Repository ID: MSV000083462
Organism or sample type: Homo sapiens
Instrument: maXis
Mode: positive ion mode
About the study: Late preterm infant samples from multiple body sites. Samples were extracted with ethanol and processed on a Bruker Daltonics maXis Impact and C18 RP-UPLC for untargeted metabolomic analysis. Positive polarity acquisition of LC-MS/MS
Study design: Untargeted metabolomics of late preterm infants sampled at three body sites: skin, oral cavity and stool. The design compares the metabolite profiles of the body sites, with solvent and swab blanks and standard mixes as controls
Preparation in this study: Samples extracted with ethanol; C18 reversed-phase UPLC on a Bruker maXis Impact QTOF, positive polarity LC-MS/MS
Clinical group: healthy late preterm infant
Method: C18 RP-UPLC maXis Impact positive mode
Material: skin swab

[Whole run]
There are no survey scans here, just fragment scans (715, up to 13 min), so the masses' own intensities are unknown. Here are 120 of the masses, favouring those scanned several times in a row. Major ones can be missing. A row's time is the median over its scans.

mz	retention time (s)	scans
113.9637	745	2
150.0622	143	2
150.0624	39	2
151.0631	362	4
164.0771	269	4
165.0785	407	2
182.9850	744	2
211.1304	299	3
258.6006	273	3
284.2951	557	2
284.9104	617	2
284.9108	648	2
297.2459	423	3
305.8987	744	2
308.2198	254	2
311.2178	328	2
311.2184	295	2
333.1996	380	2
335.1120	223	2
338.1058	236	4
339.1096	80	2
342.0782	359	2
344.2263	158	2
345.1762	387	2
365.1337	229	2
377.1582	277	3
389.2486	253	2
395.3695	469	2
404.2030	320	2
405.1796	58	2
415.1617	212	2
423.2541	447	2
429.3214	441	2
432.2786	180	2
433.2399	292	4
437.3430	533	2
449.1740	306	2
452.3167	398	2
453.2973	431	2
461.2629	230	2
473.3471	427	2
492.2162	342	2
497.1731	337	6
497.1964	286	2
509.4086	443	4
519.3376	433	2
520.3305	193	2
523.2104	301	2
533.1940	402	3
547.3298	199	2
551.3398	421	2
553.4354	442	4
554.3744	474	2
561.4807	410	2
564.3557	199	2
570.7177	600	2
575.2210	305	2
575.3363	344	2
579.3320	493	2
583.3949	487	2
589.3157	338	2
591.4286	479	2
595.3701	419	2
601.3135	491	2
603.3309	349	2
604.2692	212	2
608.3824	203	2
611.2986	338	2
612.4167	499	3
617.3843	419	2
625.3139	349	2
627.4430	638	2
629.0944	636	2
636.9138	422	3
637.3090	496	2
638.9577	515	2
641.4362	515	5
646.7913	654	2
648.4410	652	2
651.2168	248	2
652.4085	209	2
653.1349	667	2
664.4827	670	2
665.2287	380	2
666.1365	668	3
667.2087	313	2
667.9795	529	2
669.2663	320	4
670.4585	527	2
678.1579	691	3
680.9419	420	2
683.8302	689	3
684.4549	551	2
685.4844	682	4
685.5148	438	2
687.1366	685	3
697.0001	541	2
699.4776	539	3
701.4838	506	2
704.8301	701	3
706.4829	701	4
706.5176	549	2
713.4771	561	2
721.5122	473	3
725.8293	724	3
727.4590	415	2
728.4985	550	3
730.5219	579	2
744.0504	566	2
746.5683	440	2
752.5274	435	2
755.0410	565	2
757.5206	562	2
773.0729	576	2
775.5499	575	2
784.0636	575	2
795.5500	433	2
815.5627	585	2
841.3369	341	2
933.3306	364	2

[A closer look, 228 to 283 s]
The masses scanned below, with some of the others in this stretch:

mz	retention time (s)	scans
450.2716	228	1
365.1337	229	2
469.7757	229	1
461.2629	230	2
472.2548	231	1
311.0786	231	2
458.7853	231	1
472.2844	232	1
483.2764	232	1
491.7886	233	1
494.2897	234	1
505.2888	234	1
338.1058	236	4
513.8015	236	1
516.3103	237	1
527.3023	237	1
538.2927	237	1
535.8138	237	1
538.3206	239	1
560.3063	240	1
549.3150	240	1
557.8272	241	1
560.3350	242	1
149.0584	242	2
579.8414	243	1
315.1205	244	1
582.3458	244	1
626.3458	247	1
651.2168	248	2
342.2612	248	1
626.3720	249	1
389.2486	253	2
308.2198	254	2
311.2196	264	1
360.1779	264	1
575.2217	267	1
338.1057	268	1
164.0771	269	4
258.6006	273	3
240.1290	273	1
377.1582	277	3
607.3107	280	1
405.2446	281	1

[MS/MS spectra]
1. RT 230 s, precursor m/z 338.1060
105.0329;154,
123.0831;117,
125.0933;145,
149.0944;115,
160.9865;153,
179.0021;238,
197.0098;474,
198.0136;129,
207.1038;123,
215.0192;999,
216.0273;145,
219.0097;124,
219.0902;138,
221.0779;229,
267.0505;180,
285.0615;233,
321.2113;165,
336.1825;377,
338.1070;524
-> Tentative composition C18H18NaO5+. What was isolated is the M+1 isotope of that ion.

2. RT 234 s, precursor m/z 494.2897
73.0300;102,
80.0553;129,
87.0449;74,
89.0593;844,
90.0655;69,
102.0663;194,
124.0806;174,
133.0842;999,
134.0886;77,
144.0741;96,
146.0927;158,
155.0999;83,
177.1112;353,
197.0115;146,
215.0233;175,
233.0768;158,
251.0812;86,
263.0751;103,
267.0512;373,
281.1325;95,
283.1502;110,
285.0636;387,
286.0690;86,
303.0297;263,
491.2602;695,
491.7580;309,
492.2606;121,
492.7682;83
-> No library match. No confident formula. Small ions: 89.0593 C4H9O2+, 87.0449 C4H7O2+, 73.0300 C3H5O2+.

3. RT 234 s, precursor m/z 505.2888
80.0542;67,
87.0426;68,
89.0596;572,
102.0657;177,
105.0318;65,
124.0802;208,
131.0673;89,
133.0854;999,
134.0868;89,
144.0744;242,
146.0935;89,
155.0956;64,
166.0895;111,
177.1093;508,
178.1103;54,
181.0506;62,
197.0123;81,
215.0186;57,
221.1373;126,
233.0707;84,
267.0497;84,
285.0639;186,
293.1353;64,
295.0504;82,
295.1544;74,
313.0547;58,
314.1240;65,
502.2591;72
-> Tentative composition C21H45O13+. Estimated probability 0.56.
Fragment ions: 87.0426 C4H7O2+; 89.0596 C4H9O2+; 105.0318 C7H5O+; 133.0854 C6H13O3+; 181.0506 C9H9O4+; 215.0186 C8H7O7+; 221.1373 C10H21O5+

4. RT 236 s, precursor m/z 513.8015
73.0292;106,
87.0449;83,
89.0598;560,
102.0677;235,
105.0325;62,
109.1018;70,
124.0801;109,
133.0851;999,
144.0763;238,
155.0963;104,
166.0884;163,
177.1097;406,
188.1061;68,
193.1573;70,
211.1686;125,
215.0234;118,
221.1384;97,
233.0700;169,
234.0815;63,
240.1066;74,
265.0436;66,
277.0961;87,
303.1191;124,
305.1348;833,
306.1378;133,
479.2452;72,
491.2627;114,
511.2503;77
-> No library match. No confident formula. Small ions: 89.0598 C4H9O2+, 87.0449 C4H7O2+, 73.0292 C3H5O2+.

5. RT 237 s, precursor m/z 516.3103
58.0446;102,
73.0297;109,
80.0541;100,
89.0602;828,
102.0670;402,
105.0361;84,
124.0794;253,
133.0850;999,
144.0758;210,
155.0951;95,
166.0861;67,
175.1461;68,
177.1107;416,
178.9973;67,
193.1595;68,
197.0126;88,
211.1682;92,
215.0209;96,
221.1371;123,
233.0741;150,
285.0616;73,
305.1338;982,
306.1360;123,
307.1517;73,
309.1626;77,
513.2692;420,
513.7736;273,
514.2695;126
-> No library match. No confident formula. Small ions: 89.0602 C4H9O2+, 73.0297 C3H5O2+.

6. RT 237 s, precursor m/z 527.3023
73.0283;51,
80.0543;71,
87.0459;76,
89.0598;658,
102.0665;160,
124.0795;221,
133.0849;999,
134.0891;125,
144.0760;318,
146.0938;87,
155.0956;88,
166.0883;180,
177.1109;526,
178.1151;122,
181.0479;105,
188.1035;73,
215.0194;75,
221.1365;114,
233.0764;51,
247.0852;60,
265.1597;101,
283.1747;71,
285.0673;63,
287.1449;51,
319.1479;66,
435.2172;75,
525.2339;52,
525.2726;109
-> Tentative composition C24H47O12+. This scan alone may not settle the call. Estimated probability 0.71.
Fragment ions: 73.0283 C3H5O2+; 87.0459 C4H7O2+; 89.0598 C4H9O2+; 133.0849 C6H13O3+; 177.1109 C8H17O4+; 181.0479 C9H9O4+; 215.0194 C8H7O7+; 221.1365 C10H21O5+; 265.1597 C19H21O+; 283.1747 C12H27O7+; 287.1449 C21H19O+

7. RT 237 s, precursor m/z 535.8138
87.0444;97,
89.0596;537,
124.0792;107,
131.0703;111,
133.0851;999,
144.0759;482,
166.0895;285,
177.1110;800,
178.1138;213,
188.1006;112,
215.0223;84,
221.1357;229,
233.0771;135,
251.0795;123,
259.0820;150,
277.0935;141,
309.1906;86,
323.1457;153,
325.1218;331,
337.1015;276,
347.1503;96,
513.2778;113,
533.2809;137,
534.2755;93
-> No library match. No confident formula. Small ions: 89.0596 C4H9O2+, 87.0444 C4H7O2+.

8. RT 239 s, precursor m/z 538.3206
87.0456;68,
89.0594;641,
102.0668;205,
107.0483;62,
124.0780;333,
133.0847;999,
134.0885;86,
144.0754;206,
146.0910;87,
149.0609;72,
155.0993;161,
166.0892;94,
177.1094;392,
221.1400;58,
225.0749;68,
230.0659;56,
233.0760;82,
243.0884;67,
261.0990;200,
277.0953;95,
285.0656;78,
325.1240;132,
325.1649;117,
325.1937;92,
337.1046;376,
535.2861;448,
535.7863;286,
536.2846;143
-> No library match. No confident formula. Small ions: 146.0910 C5H12N3O2+, 144.0754 C5H10N3O2+, 89.0594 C4H9O2+, 87.0456 C4H7O2+.

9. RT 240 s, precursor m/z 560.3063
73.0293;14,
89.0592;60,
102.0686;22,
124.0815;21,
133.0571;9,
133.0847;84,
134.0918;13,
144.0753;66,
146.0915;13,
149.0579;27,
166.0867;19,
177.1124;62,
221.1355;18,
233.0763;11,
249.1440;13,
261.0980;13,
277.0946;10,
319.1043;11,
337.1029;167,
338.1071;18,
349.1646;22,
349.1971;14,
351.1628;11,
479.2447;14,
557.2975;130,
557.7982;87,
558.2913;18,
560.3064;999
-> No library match. No confident formula. Small ions: 144.0753 C5H10N3O2+, 89.0592 C4H9O2+, 73.0293 C3H5O2+.

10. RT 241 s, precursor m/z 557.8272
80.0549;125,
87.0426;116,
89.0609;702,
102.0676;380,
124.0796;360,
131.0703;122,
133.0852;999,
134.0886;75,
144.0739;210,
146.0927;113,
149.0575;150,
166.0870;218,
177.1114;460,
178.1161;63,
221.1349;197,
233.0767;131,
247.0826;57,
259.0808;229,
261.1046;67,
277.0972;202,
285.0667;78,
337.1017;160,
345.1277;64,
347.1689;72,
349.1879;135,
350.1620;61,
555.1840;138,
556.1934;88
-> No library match. No confident formula. Small ions: 89.0609 C4H9O2+, 87.0426 C4H7O2+.

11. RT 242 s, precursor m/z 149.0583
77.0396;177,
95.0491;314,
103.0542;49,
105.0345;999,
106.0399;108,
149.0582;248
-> Tentative composition C9H9O2+. This scan alone may not settle the call. Estimated probability 0.84.
Possible structures (probability): 2-Hydroxyethyl benzoate, O=C(OCCO)c1ccccc1 as [M+H-H2O]+ (0.17); Vinyl benzoate, C=COC(=O)c1ccccc1 as [M+H]+ (0.12); none of these (0.71)
Fragment ions: 77.0396 C6H5+ loss of C3H4O2; 95.0491 C6H7O+ loss of C3H2O; 103.0542 C8H7+ loss of CH2O2; 105.0345 C7H5O+ loss of C2H4O; 149.0582 C9H9O2+ (precursor)

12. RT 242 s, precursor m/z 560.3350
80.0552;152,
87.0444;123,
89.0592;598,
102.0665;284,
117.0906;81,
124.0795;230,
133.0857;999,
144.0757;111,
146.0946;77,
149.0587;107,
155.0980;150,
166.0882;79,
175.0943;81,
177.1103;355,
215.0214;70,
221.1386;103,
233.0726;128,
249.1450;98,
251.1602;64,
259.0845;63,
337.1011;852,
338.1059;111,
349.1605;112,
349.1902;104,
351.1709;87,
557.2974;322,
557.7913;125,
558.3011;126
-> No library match. No confident formula. Small ions: 89.0592 C4H9O2+, 87.0444 C4H7O2+.

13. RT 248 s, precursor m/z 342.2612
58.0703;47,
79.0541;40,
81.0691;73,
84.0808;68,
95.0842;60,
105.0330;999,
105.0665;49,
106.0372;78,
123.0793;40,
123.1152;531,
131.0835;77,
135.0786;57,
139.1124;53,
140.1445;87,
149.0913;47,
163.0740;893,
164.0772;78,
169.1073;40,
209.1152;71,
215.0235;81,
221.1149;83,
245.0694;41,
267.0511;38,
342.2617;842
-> Ion formula C19H36NO4+; adduct and structure open. Estimated probability 0.94.
Fragment ions: 81.0691 C6H9+; 84.0808 C5H10N+; 95.0842 C7H11+; 105.0330 C7H5O+; 123.1152 C9H15+; 139.1124 C9H15O+; 140.1445 C9H18N+; 163.0740 C10H11O2+; 342.2617 C19H36NO4+ (precursor)

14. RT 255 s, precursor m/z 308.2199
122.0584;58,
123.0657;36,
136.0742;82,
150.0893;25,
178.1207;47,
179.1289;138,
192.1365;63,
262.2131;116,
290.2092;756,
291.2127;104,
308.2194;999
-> Likely formula C18H29NO3 ([M+H]+, ion C18H30NO3+). Estimated probability 0.99.
Possible structures for C18H29NO3 [M+H]+ (probability): 1-hydroxy-12-(5-hydroxy-6-methylpyridin-2-yl)dodecan-6-one, Cc1nc(CCCCCCC(=O)CCCCCO)ccc1O (0.07); CCCCCc1nc(CCCCCCCC(=O)O)ccc1O (in silico) (0.06); none of these (0.87)
Fragment ions: 122.0584 C7H8NO+; 136.0742 C8H10NO+; 192.1365 C12H18NO+; 290.2092 C18H28NO2+ loss of H2O; 308.2194 C18H30NO3+ (precursor)

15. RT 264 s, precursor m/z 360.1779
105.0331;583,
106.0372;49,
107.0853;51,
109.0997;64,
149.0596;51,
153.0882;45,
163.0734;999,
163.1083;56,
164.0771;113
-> Tentative composition C20H26NO5+. Another ion of the same compound would help confirm this. Much of the strong signal is not assigned to this ion.

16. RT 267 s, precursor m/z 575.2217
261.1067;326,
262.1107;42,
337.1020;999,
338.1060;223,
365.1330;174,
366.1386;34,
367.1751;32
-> Tentative composition C31H36NaO9+. Estimated probability 0.60.
Fragment ions: 337.1020 C18H18NaO5+; 365.1330 C20H22NaO5+

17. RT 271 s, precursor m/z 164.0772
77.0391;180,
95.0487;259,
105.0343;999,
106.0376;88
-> Ion formula C10H11O2+; adduct and structure open. What was isolated is the M+1 isotope of that ion. Estimated probability 0.93.

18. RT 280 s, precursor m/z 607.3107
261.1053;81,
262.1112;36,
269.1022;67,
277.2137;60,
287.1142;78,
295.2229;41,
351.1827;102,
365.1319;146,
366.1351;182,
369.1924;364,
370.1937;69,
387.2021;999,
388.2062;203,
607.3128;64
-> Likely formula C33H42N4O7 ([M+H]+, ion C33H43N4O7+). This scan alone may not settle the call. Estimated probability 0.70.
Fragment ions: 261.1053 C17H13N2O+; 295.2229 C13H31N2O5+; 365.1319 C17H21N2O7+; 366.1351 C21H20NO5+; 387.2021 C20H27N4O4+; 607.3128 C33H43N4O7+ (precursor)

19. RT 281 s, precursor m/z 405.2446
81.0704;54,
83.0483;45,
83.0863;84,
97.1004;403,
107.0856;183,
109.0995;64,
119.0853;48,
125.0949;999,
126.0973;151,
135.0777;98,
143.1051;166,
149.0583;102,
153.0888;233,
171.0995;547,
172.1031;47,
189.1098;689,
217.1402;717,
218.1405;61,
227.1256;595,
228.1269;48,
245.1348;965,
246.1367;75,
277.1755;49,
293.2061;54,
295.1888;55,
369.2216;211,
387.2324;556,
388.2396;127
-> Ion formula C20H37O8+; adduct and structure open. This scan alone may not settle the call. Much of the strong signal is not assigned to this ion.

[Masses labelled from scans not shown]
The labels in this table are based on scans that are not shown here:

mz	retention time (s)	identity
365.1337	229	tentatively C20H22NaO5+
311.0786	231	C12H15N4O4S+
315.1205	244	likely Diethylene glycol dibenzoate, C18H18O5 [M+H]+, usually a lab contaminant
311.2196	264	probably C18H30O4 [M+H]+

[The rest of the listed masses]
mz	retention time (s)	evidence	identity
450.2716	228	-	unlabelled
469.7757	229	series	probably an ethoxylated polymer, one of a series 44.026 Da apart in neutral mass
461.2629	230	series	probably an ethoxylated polymer, one of a series 44.026 Da apart in neutral mass
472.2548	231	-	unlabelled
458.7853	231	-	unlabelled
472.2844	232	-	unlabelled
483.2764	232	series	probably an ethoxylated polymer, one of a series 44.026 Da apart in neutral mass
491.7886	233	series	probably an ethoxylated polymer, one of a series 44.026 Da apart in neutral mass
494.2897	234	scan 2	unlabelled
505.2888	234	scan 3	tentatively C21H45O13+, in a PEG-type series, so probably a contaminant
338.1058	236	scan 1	perhaps an isotope peak of C18H18NaO5+
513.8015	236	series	probably an ethoxylated polymer, one of a series 44.026 Da apart in neutral mass
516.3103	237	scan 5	unlabelled
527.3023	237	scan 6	tentatively C24H47O12+, in a PEG-type series, so probably a contaminant
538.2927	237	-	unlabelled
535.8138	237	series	probably an ethoxylated polymer, one of a series 44.026 Da apart in neutral mass
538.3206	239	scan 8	unlabelled
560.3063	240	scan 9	unlabelled
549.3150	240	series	probably an ethoxylated polymer, one of a series 44.026 Da apart in neutral mass
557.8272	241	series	probably an ethoxylated polymer, one of a series 44.026 Da apart in neutral mass
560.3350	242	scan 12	unlabelled
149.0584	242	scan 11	tentatively C9H9O2+
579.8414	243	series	probably an ethoxylated polymer, one of a series 44.026 Da apart in neutral mass
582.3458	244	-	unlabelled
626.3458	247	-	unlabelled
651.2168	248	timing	probably [2M+Na]+ of the molecule that gives 315.1205 (likely Diethylene glycol dibenzoate), usually a lab contaminant
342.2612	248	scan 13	C19H36NO4+
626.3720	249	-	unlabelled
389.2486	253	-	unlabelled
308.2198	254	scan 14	probably C18H29NO3 [M+H]+
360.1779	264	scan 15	tentatively C20H26NO5+ (the spectrum may be mixed)
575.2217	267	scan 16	tentatively C31H36NaO9+
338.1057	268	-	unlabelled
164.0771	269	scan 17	perhaps an isotope peak of C10H11O2+
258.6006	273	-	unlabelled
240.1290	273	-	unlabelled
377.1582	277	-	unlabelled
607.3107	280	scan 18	probably C33H42N4O7 [M+H]+
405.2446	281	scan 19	probably C20H37O8+ (the spectrum may be mixed)

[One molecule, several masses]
- At 244 s, 2 masses probably come from one molecule, likely Diethylene glycol dibenzoate (C18H18O5), usually a lab contaminant: 315.1205 [M+H]+ and 651.2168 [2M+Na]+.